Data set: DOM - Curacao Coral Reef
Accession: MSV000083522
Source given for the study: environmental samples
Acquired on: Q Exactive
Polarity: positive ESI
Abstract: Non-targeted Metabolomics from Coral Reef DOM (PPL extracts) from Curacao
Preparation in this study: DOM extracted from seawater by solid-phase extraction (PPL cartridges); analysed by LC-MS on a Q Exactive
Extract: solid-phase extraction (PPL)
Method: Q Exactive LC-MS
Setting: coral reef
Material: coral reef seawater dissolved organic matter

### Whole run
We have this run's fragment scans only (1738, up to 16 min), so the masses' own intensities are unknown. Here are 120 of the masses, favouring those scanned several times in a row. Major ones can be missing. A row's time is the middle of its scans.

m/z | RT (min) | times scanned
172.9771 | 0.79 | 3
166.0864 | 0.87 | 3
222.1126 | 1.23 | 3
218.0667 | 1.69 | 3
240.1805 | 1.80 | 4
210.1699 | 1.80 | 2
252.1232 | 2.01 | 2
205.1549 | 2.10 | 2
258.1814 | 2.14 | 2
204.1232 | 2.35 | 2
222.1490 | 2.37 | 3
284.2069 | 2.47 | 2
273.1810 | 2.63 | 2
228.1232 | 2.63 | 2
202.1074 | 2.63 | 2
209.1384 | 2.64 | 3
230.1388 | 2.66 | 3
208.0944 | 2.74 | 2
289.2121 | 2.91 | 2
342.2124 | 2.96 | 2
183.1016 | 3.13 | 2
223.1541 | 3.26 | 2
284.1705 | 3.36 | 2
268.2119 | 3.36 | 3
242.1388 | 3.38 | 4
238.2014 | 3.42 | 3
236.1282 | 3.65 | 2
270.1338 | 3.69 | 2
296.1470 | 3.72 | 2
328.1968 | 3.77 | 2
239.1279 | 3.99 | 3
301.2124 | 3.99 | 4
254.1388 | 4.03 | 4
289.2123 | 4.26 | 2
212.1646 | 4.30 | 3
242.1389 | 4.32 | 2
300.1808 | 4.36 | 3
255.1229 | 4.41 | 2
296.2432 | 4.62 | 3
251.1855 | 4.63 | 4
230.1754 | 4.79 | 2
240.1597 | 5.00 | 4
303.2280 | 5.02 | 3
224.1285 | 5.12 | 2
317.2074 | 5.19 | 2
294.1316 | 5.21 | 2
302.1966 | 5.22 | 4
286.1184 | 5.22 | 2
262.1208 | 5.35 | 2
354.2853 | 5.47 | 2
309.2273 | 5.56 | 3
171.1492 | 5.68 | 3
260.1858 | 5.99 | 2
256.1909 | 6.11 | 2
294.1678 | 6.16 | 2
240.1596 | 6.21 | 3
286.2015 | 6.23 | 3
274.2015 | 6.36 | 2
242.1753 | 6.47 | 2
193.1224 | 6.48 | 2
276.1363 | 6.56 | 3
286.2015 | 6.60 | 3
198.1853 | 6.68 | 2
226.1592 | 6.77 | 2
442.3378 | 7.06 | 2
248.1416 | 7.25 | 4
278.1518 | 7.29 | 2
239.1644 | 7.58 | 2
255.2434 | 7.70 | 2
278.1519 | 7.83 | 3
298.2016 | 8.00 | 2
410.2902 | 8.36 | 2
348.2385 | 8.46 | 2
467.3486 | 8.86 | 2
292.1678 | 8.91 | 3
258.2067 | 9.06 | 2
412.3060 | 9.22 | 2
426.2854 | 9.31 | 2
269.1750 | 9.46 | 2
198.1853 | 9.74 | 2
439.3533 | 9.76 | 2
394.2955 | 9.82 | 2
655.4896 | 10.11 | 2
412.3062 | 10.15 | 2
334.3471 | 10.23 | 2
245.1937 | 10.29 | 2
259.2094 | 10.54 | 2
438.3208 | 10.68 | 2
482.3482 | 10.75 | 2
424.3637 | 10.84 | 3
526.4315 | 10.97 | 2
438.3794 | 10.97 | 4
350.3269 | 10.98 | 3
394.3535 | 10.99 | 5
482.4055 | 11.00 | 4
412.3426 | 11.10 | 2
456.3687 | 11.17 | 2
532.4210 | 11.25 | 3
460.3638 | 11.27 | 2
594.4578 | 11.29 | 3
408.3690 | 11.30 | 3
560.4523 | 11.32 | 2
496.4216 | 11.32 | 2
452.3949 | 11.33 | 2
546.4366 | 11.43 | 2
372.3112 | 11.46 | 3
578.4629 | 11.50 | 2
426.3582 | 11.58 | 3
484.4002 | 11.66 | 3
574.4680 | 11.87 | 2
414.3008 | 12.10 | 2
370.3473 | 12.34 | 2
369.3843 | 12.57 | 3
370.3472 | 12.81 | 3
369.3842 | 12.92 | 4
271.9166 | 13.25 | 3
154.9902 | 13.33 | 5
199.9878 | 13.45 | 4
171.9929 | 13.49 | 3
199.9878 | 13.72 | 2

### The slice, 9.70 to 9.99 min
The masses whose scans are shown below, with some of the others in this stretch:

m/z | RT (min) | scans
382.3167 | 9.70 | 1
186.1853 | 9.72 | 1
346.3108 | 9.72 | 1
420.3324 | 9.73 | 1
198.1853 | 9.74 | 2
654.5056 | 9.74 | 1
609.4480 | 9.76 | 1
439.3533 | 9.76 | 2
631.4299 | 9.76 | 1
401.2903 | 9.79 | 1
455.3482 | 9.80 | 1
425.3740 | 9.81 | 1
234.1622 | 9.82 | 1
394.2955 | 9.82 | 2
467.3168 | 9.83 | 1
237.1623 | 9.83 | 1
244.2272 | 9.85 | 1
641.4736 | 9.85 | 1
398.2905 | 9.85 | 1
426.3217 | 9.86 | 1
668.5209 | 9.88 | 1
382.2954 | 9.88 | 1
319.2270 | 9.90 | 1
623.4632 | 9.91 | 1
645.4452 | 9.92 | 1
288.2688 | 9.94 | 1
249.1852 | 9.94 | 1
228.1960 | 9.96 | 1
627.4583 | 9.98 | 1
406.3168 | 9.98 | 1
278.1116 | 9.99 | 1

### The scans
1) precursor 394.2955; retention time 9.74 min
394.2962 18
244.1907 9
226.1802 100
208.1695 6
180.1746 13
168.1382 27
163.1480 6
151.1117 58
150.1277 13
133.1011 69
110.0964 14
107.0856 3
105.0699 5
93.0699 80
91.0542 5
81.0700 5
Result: The ion is C23H40NO4+. Estimated probability 0.97. Likely class: Fatty Acyls.
Assigned peaks: m/z 394.2962 precursor; m/z 244.1907 C13H26NO3+; m/z 226.1802 C13H24NO2+; m/z 208.1695 C13H22NO+; m/z 180.1746 C12H22N+; m/z 168.1382 C10H18NO+; m/z 163.1480 C12H19+; m/z 151.1117 C10H15O+; m/z 150.1277 C10H16N+; m/z 133.1011 C10H13+; m/z 110.0964 C7H12N+; m/z 105.0699 C8H9+; m/z 93.0699 C7H9+; m/z 91.0542 C7H7+; m/z 81.0700 C6H9+

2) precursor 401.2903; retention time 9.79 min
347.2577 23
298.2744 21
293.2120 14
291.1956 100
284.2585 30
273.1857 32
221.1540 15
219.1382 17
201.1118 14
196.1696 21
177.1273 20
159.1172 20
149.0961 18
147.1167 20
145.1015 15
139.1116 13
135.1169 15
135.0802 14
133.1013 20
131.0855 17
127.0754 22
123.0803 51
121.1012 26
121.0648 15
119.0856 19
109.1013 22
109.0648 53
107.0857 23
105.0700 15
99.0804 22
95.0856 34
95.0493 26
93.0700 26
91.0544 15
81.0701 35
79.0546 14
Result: Precursor loses 3 H2O to 347.2577. By mass alone: 159.1172 C12H15+, 149.0961 C10H13O+, 147.1167 C11H15+, 145.1015 C11H13+, 139.1116 C9H15O+, 135.1169 C10H15+, 135.0802 C9H11O+, 133.1013 C10H13+, 131.0855 C10H11+, 127.0754 C7H11O2+, 123.0803 C8H11O+, 121.0648 C8H9O+, 119.0856 C9H11+, 109.1013 C8H13+, 109.0648 C7H9O+, 107.0857 C8H11+, 105.0700 C8H9+, 99.0804 C6H11O+, 95.0856 C7H11+, 95.0493 C6H7O+, 93.0700 C7H9+, 91.0544 C7H7+, 81.0701 C6H9+, 79.0546 C6H7+. Ranked ion formulas (unconfirmed): C22H41O6+ 0.22. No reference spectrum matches. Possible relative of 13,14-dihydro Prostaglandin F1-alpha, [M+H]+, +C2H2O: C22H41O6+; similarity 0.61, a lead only.

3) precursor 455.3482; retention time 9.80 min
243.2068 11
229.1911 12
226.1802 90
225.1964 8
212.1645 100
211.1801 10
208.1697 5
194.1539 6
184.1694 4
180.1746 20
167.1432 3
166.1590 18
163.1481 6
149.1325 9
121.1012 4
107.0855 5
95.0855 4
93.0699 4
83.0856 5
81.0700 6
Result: The ion is C25H47N2O5+. Estimated probability 0.92.
Assigned peaks: m/z 243.2068 C13H27N2O2+; m/z 229.1911 C12H25N2O2+; m/z 226.1802 C13H24NO2+; m/z 225.1964 C13H25N2O+; m/z 212.1645 C12H22NO2+; m/z 211.1801 C12H23N2O+; m/z 208.1697 C13H22NO+; m/z 194.1539 C12H20NO+; m/z 180.1746 C12H22N+; m/z 166.1590 C11H20N+; m/z 163.1481 C12H19+; m/z 149.1325 C11H17+; m/z 107.0855 C8H11+; m/z 95.0855 C7H11+; m/z 93.0699 C7H9+; m/z 83.0856 C6H11+; m/z 81.0700 C6H9+

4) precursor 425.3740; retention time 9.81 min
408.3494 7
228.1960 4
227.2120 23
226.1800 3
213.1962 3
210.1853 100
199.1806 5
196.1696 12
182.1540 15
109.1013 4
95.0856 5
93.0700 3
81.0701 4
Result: Best ion formula, uncertain: C25H49N2O3+. Estimated probability 0.83.
Assigned peaks: m/z 227.2120 C13H27N2O+; m/z 210.1853 C13H24NO+; m/z 199.1806 C11H23N2O+; m/z 196.1696 C12H22NO+; m/z 182.1540 C11H20NO+; m/z 95.0856 C7H11+; m/z 81.0701 C6H9+

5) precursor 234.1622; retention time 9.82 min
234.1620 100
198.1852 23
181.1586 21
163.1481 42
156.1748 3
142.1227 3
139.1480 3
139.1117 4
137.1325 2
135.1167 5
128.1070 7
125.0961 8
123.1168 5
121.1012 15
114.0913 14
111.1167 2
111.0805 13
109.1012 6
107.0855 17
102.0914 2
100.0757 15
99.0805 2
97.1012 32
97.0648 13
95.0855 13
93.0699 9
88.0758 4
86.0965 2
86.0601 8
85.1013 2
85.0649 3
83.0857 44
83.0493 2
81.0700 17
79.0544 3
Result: [M+H]+ of C12H24ClNO; a weak lead is 12-chlorododecanamide, NC(=O)CCCCCCCCCCCCl or something close to it. Estimated probability 0.68.
Assigned peaks: m/z 234.1620 precursor; m/z 198.1852 C12H24NO+; m/z 156.1748 C10H22N+; m/z 142.1227 C8H16NO+; m/z 139.1480 C10H19+; m/z 137.1325 C10H17+; m/z 128.1070 C7H14NO+; m/z 125.0961 C8H13O+; m/z 123.1168 C9H15+; m/z 114.0913 C6H12NO+; m/z 111.1167 C8H15+; m/z 111.0805 C7H11O+; m/z 109.1012 C8H13+; m/z 107.0855 C8H11+; m/z 100.0757 C5H10NO+; m/z 99.0805 C6H11O+; m/z 97.1012 C7H13+; m/z 97.0648 C6H9O+; m/z 95.0855 C7H11+; m/z 93.0699 C7H9+; m/z 88.0758 C4H10NO+; m/z 86.0965 C5H12N+; m/z 86.0601 C4H8NO+; m/z 85.1013 C6H13+; m/z 85.0649 C5H9O+; m/z 83.0857 C6H11+; m/z 83.0493 C5H7O+; m/z 81.0700 C6H9+; m/z 79.0544 C6H7+

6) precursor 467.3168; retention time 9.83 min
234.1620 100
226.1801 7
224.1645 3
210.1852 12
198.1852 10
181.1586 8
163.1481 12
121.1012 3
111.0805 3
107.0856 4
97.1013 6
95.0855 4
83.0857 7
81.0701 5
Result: Comes out with scan 5, and the two masses fit one molecule, C12H24ClNO, as [M+H]+ there and [2M+H]+ here. [2M+H]+ of C12H24ClNO; a weak lead is 12-chlorododecanamide, NC(=O)CCCCCCCCCCCCl or something close to it. This ion alone may not settle the call. Estimated probability 0.57.
Assigned peaks: m/z 234.1620 C12H25ClNO+; m/z 226.1801 C13H24NO2+; m/z 210.1852 C13H24NO+; m/z 198.1852 C12H24NO+; m/z 181.1586 C12H21O+; m/z 163.1481 C12H19+; m/z 107.0856 C8H11+; m/z 97.1013 C7H13+; m/z 83.0857 C6H11+; m/z 81.0701 C6H9+

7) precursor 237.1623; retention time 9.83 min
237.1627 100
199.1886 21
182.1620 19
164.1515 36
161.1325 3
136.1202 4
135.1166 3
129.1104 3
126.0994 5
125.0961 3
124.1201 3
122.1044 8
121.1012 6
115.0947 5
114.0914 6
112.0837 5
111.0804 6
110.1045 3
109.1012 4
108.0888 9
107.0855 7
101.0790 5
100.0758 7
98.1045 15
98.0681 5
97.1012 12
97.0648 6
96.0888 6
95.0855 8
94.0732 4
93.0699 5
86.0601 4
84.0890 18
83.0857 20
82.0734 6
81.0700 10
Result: By mass alone: 161.1325 C12H17+, 135.1166 C10H15+, 109.1012 C8H13+, 107.0855 C8H11+, 97.1012 C7H13+, 95.0855 C7H11+, 93.0699 C7H9+, 83.0857 C6H11+, 81.0700 C6H9+. Formula: undetermined. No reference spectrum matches.

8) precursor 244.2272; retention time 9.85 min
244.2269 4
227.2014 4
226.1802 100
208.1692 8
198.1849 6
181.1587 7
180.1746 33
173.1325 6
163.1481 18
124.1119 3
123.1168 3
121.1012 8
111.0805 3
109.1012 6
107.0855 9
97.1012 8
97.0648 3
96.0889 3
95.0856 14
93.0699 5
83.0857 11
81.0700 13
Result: Ion C14H30NO2+, likely [M+H]+ of C14H29NO2; structure open.

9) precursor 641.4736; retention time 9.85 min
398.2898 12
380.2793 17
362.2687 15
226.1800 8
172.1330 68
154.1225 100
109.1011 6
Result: Best ion formula, uncertain: C35H65N2O8+. Estimated probability 0.84.
Assigned peaks: m/z 398.2898 C22H40NO5+; m/z 380.2793 C22H38NO4+; m/z 362.2687 C22H36NO3+; m/z 226.1800 C13H24NO2+; m/z 172.1330 C9H18NO2+; m/z 154.1225 C9H16NO+; m/z 109.1011 C8H13+

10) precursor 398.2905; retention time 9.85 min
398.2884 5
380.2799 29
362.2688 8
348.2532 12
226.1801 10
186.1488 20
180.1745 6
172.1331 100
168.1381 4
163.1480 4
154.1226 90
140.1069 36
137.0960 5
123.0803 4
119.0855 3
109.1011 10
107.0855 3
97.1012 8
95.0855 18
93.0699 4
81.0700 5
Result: Ion C22H40NO5+, likely [M+H]+ of C22H39NO5; structure open. Estimated probability 0.84.
Assigned peaks: m/z 398.2884 precursor; m/z 380.2799 C22H38NO4+; m/z 362.2688 C22H36NO3+; m/z 348.2532 C21H34NO3+; m/z 226.1801 C13H24NO2+; m/z 186.1488 C10H20NO2+; m/z 180.1745 C12H22N+; m/z 172.1331 C9H18NO2+; m/z 154.1226 C9H16NO+; m/z 140.1069 C8H14NO+; m/z 137.0960 C9H13O+; m/z 109.1011 C8H13+; m/z 97.1012 C7H13+; m/z 95.0855 C7H11+; m/z 93.0699 C7H9+; m/z 81.0700 C6H9+

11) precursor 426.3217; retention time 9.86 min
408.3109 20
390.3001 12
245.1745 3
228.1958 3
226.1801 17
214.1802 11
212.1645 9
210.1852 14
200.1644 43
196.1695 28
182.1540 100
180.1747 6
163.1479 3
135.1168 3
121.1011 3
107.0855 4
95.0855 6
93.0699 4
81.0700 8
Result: The ion is C24H44NO5+. Estimated probability 0.99.
Assigned peaks: m/z 408.3109 C24H42NO4+; m/z 390.3001 C24H40NO3+; m/z 226.1801 C13H24NO2+; m/z 214.1802 C12H24NO2+; m/z 212.1645 C12H22NO2+; m/z 210.1852 C13H24NO+; m/z 200.1644 C11H22NO2+; m/z 196.1695 C12H22NO+; m/z 182.1540 C11H20NO+; m/z 180.1747 C12H22N+; m/z 95.0855 C7H11+; m/z 81.0700 C6H9+

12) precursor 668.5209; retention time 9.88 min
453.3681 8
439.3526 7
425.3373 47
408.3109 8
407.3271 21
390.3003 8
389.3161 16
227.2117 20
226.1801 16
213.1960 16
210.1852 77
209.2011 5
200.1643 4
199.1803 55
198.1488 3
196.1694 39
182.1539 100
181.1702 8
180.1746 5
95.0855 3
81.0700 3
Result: Ranked ion formulas (unconfirmed): C37H70N3O7+ 0.16. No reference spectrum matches.

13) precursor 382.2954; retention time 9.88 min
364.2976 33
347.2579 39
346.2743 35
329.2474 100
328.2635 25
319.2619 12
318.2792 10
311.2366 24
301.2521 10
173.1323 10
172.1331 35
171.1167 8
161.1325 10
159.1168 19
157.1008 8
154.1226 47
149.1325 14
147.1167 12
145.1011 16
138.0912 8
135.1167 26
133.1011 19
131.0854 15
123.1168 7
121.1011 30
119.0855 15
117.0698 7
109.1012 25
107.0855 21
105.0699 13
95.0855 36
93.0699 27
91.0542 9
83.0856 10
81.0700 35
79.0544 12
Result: The ion is C22H40NO4+. Estimated probability 1.00.
Assigned peaks: m/z 347.2579 C22H35O3+; m/z 346.2743 C22H36NO2+; m/z 329.2474 C22H33O2+; m/z 328.2635 C22H34NO+; m/z 319.2619 C21H35O2+; m/z 318.2792 C21H36NO+; m/z 311.2366 C22H31O+; m/z 301.2521 C21H33O+; m/z 173.1323 C13H17+; m/z 172.1331 C9H18NO2+; m/z 171.1167 C13H15+; m/z 161.1325 C12H17+; m/z 159.1168 C12H15+; m/z 157.1008 C12H13+; m/z 154.1226 C9H16NO+; m/z 149.1325 C11H17+; m/z 147.1167 C11H15+; m/z 145.1011 C11H13+; m/z 138.0912 C8H12NO+; m/z 135.1167 C10H15+; m/z 133.1011 C10H13+; m/z 131.0854 C10H11+; m/z 123.1168 C9H15+; m/z 119.0855 C9H11+; m/z 117.0698 C9H9+; m/z 109.1012 C8H13+; m/z 107.0855 C8H11+; m/z 105.0699 C8H9+; m/z 95.0855 C7H11+; m/z 93.0699 C7H9+; m/z 91.0542 C7H7+; m/z 83.0856 C6H11+; m/z 81.0700 C6H9+; m/z 79.0544 C6H7+

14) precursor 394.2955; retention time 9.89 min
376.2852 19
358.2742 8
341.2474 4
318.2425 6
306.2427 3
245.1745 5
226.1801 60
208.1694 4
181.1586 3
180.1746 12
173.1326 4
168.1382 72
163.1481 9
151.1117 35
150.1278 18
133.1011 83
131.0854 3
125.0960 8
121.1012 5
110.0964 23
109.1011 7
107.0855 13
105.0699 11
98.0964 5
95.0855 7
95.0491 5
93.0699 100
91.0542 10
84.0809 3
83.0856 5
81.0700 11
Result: The ion is C23H40NO4+. Estimated probability 0.97.
Assigned peaks: m/z 376.2852 C23H38NO3+; m/z 358.2742 C23H36NO2+; m/z 318.2425 C20H32NO2+; m/z 245.1745 C13H25O4+; m/z 226.1801 C13H24NO2+; m/z 208.1694 C13H22NO+; m/z 180.1746 C12H22N+; m/z 173.1326 C13H17+; m/z 168.1382 C10H18NO+; m/z 163.1481 C12H19+; m/z 151.1117 C10H15O+; m/z 150.1278 C10H16N+; m/z 133.1011 C10H13+; m/z 125.0960 C8H13O+; m/z 110.0964 C7H12N+; m/z 109.1011 C8H13+; m/z 107.0855 C8H11+; m/z 105.0699 C8H9+; m/z 98.0964 C6H12N+; m/z 95.0855 C7H11+; m/z 95.0491 C6H7O+; m/z 93.0699 C7H9+; m/z 91.0542 C7H7+; m/z 83.0856 C6H11+; m/z 81.0700 C6H9+

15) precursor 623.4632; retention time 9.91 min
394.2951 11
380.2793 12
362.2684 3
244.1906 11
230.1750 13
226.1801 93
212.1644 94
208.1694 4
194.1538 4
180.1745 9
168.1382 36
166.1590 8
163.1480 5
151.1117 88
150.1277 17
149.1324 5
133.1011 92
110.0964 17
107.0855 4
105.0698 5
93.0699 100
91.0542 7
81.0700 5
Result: Best ion formula, uncertain: C35H63N2O7+. Estimated probability 0.70.
Assigned peaks: m/z 394.2951 C23H40NO4+; m/z 380.2793 C22H38NO4+; m/z 244.1906 C13H26NO3+; m/z 230.1750 C12H24NO3+; m/z 226.1801 C13H24NO2+; m/z 212.1644 C12H22NO2+; m/z 208.1694 C13H22NO+; m/z 180.1745 C12H22N+; m/z 168.1382 C10H18NO+; m/z 166.1590 C11H20N+; m/z 163.1480 C12H19+; m/z 151.1117 C10H15O+; m/z 150.1277 C10H16N+; m/z 149.1324 C11H17+; m/z 133.1011 C10H13+; m/z 110.0964 C7H12N+; m/z 105.0698 C8H9+; m/z 93.0699 C7H9+; m/z 91.0542 C7H7+; m/z 81.0700 C6H9+

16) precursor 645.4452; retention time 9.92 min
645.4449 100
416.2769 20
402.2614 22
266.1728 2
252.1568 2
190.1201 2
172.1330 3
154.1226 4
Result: By mass alone: 172.1330 C9H18NO2+, 154.1226 C9H16NO+. Formula: undetermined. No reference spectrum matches.

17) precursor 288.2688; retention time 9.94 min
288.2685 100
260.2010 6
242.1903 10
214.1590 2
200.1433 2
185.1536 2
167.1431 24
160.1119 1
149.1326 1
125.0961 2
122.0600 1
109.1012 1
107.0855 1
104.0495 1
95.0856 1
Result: Formula: undetermined. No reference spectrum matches.

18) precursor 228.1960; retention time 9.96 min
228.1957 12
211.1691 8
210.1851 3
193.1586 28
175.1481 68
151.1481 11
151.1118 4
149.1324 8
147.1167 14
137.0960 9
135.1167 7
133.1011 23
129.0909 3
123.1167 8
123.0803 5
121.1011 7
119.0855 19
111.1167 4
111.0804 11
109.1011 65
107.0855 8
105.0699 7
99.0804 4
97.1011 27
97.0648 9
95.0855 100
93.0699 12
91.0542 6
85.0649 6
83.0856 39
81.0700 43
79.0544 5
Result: The ion is C13H26NO2+. Estimated probability 1.00. Likely class: Fatty Acyls.
Assigned peaks: m/z 228.1957 precursor; m/z 211.1691 C13H23O2+; m/z 193.1586 C13H21O+; m/z 175.1481 C13H19+; m/z 151.1481 C11H19+; m/z 151.1118 C10H15O+; m/z 149.1324 C11H17+; m/z 147.1167 C11H15+; m/z 135.1167 C10H15+; m/z 133.1011 C10H13+; m/z 123.1167 C9H15+; m/z 123.0803 C8H11O+; m/z 119.0855 C9H11+; m/z 111.1167 C8H15+; m/z 111.0804 C7H11O+; m/z 109.1011 C8H13+; m/z 107.0855 C8H11+; m/z 105.0699 C8H9+; m/z 97.1011 C7H13+; m/z 97.0648 C6H9O+; m/z 95.0855 C7H11+; m/z 93.0699 C7H9+; m/z 91.0542 C7H7+; m/z 85.0649 C5H9O+; m/z 83.0856 C6H11+; m/z 81.0700 C6H9+; m/z 79.0544 C6H7+

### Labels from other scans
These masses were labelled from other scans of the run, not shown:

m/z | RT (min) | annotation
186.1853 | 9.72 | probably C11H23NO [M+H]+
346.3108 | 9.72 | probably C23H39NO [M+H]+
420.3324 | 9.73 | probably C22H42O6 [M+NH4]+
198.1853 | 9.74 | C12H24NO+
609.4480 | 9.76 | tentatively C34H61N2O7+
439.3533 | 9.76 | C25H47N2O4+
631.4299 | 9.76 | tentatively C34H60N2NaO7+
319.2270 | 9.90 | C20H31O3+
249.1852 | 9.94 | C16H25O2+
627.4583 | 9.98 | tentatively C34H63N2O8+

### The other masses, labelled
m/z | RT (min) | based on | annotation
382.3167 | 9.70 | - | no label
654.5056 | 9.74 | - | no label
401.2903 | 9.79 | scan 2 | no label
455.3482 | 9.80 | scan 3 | C25H47N2O5+
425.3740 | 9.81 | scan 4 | tentatively C25H49N2O3+
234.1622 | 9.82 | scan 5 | tentatively 12-chlorododecanamide or an isomer, C12H24ClNO [M+H]+
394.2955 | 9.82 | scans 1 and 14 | C23H40NO4+
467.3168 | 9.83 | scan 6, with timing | probably [2M+H]+ of the molecule that gives 234.1622 (tentatively 12-chlorododecanamide or an isomer)
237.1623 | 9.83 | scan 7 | no label
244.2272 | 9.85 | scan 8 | probably C14H29NO2 [M+H]+
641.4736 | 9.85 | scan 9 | tentatively C35H65N2O8+
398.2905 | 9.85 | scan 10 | probably C22H39NO5 [M+H]+
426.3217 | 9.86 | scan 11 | C24H44NO5+
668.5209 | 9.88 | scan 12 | no label
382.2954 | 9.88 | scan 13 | C22H40NO4+
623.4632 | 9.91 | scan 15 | tentatively C35H63N2O7+
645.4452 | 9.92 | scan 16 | no label
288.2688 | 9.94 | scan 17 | no label
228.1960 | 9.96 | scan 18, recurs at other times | C13H26NO2+ (perhaps background, or a peak's tail)
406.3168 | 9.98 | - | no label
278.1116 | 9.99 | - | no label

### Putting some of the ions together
- At 9.82 min, 2 masses probably come from one molecule, tentatively 12-chlorododecanamide or an isomer (C12H24ClNO): 234.1622 [M+H]+ and 467.3168 [2M+H]+.